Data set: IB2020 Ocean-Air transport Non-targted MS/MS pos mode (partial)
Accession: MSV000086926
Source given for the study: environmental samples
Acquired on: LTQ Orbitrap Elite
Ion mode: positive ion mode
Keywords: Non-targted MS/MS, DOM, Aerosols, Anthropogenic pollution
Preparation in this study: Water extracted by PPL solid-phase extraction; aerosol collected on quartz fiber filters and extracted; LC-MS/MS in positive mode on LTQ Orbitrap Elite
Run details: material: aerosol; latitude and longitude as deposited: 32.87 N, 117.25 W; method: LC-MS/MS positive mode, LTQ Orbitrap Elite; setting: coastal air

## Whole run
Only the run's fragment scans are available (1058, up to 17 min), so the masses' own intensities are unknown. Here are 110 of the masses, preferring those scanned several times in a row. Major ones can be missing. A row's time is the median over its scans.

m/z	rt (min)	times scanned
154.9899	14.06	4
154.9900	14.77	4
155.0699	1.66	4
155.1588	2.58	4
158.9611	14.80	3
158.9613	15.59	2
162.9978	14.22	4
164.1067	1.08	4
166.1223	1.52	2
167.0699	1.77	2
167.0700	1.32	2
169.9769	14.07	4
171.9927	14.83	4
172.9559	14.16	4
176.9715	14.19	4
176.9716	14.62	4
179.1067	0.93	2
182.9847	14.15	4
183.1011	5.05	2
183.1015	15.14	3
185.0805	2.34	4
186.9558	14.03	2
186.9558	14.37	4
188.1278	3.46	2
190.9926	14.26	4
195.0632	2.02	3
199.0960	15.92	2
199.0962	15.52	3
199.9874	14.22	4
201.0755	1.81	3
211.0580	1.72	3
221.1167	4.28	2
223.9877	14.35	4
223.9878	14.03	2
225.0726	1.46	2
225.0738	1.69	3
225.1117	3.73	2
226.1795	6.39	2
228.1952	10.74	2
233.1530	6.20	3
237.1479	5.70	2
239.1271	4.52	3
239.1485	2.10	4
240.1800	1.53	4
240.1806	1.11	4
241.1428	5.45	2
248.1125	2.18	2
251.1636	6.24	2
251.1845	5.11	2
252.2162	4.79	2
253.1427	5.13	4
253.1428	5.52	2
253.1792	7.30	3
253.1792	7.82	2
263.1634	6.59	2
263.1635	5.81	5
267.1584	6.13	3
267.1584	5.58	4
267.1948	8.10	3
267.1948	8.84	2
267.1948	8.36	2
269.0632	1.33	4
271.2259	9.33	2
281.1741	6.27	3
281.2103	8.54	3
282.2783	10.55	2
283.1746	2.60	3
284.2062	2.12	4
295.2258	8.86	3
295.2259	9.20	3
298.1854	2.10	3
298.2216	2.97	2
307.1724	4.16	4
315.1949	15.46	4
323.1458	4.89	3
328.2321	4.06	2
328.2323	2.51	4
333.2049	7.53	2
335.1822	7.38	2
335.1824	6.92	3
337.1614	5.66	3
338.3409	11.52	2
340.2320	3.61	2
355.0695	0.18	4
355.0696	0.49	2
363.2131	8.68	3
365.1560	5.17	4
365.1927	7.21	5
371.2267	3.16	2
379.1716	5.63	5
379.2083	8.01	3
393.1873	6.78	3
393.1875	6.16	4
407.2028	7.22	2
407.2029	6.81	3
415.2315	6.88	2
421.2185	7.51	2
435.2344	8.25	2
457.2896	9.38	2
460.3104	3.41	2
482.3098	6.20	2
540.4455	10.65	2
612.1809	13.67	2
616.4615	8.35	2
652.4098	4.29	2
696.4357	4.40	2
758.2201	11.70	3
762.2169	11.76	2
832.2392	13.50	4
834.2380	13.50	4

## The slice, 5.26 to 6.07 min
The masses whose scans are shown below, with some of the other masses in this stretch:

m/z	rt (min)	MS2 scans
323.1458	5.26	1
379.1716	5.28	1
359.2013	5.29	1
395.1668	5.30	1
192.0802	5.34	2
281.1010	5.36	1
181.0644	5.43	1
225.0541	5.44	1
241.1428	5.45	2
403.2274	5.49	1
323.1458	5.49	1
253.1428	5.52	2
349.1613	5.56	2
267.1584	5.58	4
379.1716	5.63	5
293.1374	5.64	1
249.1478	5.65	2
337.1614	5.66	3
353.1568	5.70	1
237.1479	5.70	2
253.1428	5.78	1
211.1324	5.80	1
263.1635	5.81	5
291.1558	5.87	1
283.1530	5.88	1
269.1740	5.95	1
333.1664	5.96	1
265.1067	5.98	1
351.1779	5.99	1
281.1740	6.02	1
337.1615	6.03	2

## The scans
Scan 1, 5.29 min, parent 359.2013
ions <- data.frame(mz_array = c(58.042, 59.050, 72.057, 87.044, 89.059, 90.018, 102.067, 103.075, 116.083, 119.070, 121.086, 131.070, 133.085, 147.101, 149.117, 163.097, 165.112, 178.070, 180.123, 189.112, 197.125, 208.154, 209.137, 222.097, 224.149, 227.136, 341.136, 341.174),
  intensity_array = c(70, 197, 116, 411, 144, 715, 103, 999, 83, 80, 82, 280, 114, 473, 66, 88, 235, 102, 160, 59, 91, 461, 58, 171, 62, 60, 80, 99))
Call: By mass alone: 165.112 C7H17O4+, 147.101 C7H15O3+, 131.070 C6H11O3+, 103.075 C5H11O2+, 87.044 C4H7O2+. Formula: undetermined. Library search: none.

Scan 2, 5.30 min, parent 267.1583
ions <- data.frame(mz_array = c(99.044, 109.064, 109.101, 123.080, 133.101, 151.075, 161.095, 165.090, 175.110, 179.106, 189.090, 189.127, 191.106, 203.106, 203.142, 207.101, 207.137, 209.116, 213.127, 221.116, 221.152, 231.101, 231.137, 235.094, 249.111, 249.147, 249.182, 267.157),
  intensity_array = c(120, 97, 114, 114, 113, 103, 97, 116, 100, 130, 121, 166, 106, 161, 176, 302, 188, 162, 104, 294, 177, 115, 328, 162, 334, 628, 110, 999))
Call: Losses from the precursor: H2O to 249.147, 2 H2O to 231.137, C2H6O to 221.116, C2H4O2 to 207.137. Fragment formulas: 249.147 C15H21O3+, 231.137 C15H19O2+, 207.101 C12H15O3+. Likely formula C15H22O4 ([M+H]+, ion C15H23O4+).
Chance of each structure for C15H22O4 [M+H]+: 21% CC1=COC2OC3(C)CCC4C(C)CCC1C24OO3; 3% Deoxyartemisinin, CC1CCC2C(C)C(=O)OC3OC4(C)CCC1C32O4; 76% other

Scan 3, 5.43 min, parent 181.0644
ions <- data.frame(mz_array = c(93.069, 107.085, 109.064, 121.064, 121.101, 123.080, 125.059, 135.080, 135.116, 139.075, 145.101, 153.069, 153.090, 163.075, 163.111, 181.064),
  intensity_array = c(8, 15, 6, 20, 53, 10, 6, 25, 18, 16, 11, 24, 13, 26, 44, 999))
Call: Losses from the precursor: CO to 153.069. The ion is C13H9O+. May be an in-source fragment.

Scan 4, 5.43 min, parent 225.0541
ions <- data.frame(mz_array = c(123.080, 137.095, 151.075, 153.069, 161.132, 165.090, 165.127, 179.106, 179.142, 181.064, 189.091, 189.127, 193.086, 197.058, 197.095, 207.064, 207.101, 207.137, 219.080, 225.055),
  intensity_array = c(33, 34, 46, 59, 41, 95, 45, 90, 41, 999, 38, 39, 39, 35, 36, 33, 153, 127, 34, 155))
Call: Losses from the precursor: CO2 to 181.064. Fragments: 181.064 C13H9O+, 153.069 C12H9+. Ion formula probably C14H9O3+.

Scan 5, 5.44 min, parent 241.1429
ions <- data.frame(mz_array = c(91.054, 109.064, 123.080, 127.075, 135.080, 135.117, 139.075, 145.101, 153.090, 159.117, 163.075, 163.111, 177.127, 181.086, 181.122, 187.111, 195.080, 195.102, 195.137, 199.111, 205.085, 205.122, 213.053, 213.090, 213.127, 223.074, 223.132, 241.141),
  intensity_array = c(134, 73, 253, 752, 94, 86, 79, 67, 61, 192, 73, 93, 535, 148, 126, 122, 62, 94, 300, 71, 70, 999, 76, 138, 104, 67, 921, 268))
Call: Likely formula C13H20O4 ([M+H]+, ion C13H21O4+).

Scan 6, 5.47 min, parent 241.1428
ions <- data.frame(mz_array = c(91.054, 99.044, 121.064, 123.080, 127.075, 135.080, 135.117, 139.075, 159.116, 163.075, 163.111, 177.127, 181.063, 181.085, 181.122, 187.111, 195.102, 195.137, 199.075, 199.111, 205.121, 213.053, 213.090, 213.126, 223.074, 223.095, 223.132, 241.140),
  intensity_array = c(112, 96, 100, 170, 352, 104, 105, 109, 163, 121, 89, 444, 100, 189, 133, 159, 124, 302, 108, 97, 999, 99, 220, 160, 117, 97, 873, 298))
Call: Likely formula C13H20O4 ([M+H]+, ion C13H21O4+).

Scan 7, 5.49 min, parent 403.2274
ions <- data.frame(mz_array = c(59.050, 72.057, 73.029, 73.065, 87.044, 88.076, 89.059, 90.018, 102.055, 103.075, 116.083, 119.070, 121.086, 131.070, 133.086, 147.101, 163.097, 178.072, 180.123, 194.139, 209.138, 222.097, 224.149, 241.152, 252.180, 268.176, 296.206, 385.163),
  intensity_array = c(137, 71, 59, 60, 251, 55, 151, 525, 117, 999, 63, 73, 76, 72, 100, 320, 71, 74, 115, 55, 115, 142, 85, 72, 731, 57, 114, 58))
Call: By mass alone: 147.101 C7H15O3+, 103.075 C5H11O2+, 102.055 C4H8NO2+, 89.059 C4H9O2+, 87.044 C4H7O2+. Possible markers: 89.059 (polyethylene glycol unit). Tentative formulas, best first: C15H35N2O10+, score 0.08. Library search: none.

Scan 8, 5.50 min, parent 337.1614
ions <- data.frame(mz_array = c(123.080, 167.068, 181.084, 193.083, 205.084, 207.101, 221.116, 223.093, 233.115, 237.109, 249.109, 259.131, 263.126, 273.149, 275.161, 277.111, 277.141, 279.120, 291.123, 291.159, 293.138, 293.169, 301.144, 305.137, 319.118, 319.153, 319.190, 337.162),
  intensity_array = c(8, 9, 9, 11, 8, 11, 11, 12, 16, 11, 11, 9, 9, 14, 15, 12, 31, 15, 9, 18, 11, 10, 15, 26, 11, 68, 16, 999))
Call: Losses from the precursor: C2H4O2 to 277.141. Ion formula probably C16H26NaO6+. Another ion of the same compound would help confirm this.

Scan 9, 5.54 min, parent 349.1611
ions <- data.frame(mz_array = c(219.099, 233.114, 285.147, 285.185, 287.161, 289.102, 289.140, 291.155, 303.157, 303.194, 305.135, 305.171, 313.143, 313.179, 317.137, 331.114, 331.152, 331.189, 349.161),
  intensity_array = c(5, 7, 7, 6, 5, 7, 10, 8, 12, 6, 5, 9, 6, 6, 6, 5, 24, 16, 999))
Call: Losses from the precursor: CO2 to 305.171, C2H4O2 to 289.140. Likely formula C17H26O6 ([M+Na]+, ion C17H26NaO6+).

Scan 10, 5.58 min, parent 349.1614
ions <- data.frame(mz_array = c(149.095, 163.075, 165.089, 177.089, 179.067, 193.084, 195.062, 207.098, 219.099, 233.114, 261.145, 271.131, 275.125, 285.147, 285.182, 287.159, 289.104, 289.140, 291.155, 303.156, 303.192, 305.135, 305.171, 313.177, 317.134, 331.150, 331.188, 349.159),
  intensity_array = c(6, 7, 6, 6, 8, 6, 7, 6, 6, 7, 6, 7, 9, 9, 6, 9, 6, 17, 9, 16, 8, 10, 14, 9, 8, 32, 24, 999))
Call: Likely formula C17H26O6 ([M+Na]+, ion C17H26NaO6+).

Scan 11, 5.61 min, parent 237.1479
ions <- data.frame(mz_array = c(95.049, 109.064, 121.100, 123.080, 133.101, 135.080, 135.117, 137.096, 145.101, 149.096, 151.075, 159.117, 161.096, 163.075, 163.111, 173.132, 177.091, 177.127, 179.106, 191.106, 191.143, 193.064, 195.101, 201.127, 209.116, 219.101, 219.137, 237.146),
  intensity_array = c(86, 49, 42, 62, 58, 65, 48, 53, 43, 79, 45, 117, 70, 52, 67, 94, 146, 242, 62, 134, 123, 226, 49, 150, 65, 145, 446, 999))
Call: Likely formula C14H20O3 ([M+H]+, ion C14H21O3+).

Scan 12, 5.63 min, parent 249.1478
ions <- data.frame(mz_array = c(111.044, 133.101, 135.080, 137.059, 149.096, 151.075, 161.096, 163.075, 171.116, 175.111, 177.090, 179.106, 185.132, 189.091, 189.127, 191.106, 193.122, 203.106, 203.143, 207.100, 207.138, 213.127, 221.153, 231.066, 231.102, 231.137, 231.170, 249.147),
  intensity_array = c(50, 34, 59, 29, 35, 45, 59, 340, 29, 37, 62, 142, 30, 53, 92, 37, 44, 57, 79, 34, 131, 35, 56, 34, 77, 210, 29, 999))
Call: This mass peaks at the same time as that of scan 2, and the two masses fit one molecule, C15H22O4, as [M+H]+ there and [M+H-H2O]+ here. That would make the ion C15H21O3+.

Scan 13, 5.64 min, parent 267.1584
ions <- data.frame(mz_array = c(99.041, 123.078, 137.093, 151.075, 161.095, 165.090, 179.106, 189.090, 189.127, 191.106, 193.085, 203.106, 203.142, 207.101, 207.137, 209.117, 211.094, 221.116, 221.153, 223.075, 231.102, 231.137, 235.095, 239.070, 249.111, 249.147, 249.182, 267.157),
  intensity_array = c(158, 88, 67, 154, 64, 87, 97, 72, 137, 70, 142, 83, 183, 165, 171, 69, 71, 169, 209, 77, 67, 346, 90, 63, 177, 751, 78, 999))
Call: The ion is C15H23O4+.

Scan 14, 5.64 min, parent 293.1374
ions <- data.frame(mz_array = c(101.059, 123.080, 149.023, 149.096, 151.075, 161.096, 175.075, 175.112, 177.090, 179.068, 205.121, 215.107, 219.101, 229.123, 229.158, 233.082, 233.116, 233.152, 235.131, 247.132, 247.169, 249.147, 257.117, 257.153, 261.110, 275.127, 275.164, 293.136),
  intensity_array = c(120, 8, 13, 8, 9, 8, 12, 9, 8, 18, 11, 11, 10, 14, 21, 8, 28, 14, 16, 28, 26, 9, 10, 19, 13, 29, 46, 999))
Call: Losses from the precursor: H2O to 275.127, CH2O2 to 247.132, C2H4O2 to 233.116, CH2O2 + H2O to 229.123. Ion formula probably C16H21O5+. This scan alone may not settle the call.

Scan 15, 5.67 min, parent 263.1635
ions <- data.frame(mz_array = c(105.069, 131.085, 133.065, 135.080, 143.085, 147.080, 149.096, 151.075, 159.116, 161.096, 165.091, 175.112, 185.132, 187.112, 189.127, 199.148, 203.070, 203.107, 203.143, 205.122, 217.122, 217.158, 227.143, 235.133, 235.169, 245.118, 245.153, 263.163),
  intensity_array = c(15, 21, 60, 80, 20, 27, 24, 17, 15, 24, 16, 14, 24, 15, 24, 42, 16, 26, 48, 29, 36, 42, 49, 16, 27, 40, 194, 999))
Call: Fragment formulas: 245.153 C16H21O2+, 135.080 C9H11O+. The ion is C16H23O3+.

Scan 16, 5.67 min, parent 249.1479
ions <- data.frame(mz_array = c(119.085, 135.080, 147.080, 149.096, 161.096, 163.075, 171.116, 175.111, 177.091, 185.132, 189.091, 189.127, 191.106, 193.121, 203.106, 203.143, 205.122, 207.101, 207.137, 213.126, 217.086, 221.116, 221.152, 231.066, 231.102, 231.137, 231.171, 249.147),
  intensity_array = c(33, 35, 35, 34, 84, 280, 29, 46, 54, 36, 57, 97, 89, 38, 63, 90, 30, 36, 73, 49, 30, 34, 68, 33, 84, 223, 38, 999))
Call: This mass peaks at the same time as that of scan 2, and the two masses fit one molecule, C15H22O4, as [M+H]+ there and [M+H-H2O]+ here. The ion is then C15H21O3+.

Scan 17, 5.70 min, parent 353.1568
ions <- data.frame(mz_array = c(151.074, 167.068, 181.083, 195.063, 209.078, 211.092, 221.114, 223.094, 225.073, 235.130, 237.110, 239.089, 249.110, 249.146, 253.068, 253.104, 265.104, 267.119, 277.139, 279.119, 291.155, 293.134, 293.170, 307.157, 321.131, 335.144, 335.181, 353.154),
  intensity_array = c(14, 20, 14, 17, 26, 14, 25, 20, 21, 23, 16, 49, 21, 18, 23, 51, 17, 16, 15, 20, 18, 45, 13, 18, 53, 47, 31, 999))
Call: Losses from the precursor: CH4O to 321.131, C5H8O4 to 221.114. Likely formula C16H26O7 ([M+Na]+, ion C16H26NaO7+). This scan alone may not settle the call.

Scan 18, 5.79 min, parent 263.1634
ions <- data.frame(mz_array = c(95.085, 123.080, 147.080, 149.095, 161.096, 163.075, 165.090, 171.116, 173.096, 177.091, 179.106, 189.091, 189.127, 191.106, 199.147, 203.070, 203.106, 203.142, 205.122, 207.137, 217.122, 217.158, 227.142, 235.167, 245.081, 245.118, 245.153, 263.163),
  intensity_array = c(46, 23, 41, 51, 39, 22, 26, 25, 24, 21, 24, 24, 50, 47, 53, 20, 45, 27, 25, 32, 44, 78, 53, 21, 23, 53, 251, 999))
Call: Peaks explained: 245.153 C16H21O2+, 227.142 C16H19O+, 217.158 C15H21O+, 199.147 C15H19+. The ion is C16H23O3+.

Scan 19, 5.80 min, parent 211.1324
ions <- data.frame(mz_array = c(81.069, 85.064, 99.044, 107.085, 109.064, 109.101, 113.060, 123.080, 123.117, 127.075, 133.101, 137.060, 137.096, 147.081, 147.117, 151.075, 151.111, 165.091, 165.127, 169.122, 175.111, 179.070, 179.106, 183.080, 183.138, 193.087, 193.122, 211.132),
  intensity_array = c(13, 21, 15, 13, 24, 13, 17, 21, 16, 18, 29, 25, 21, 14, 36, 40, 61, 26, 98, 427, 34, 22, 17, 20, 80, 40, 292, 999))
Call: Fragments: 193.122 C12H17O2+, 169.122 C10H17O2+. Likely formula C12H18O3 ([M+H]+, ion C12H19O3+).

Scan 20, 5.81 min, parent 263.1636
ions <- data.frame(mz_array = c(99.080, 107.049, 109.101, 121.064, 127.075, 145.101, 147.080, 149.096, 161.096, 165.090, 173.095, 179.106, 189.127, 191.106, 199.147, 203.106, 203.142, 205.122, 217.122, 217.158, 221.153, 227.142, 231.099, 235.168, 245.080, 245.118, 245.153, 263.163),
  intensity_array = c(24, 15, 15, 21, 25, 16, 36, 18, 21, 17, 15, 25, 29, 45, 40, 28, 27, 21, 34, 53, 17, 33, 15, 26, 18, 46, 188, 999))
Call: The ion is C16H23O3+.

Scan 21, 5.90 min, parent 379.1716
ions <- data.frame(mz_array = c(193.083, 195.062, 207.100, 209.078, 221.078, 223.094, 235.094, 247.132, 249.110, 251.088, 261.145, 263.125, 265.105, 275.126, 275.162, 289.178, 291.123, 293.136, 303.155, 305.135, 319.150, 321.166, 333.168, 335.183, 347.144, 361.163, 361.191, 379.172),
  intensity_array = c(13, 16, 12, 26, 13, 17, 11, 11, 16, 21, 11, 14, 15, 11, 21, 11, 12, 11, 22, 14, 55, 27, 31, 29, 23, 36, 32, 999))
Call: Losses from the precursor: C2H4O2 to 319.150. Peaks explained: 321.166 C16H26NaO5+, 319.150 C16H24NaO5+. Ion formula probably C18H28NaO7+.

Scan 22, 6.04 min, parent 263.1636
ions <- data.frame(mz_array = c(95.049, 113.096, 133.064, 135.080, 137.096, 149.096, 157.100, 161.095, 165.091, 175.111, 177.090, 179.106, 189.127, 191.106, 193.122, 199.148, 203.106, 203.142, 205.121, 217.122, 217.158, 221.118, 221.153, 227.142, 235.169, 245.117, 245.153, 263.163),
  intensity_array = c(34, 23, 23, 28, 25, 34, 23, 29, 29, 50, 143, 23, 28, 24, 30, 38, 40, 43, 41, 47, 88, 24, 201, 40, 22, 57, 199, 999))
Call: Peaks explained: 245.153 C16H21O2+, 221.153 C14H21O2+, 217.158 C15H21O+, 217.122 C14H17O2+, 177.090 C11H13O2+, 175.111 C12H15O+. The ion is C16H23O3+.

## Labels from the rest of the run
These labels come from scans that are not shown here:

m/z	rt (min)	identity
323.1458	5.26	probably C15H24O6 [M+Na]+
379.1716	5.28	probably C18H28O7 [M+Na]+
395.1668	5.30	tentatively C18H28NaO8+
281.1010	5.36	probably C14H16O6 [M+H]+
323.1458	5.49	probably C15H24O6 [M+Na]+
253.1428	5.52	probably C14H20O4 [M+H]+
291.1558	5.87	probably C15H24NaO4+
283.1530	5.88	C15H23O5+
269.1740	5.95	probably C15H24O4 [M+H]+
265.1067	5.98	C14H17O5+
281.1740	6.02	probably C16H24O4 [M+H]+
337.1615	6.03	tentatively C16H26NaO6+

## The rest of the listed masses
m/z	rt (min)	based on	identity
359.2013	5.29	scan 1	no label
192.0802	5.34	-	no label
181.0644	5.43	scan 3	probably C13H9O+
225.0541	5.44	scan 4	tentatively C14H9O3+
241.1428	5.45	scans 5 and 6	probably C13H20O4 [M+H]+
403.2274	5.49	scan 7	no label
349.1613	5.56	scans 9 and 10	probably C17H26O6 [M+Na]+
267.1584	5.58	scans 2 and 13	probably C15H22O4 [M+H]+
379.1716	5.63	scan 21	tentatively C18H28NaO7+
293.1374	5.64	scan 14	tentatively C16H21O5+
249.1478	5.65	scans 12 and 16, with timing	probably [M+H-H2O]+ of the molecule that gives 267.1584 (C15H22O4)
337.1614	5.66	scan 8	tentatively C16H26NaO6+
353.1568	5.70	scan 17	probably C16H26O7 [M+Na]+
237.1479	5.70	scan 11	probably C14H20O3 [M+H]+
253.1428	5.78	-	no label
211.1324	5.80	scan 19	probably C12H18O3 [M+H]+
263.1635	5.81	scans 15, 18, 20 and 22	C16H23O3+
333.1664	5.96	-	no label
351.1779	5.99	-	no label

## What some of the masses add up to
- At 5.58 min, 2 masses probably come from one molecule, C15H22O4: 267.1584 [M+H]+ and 249.1478 [M+H-H2O]+.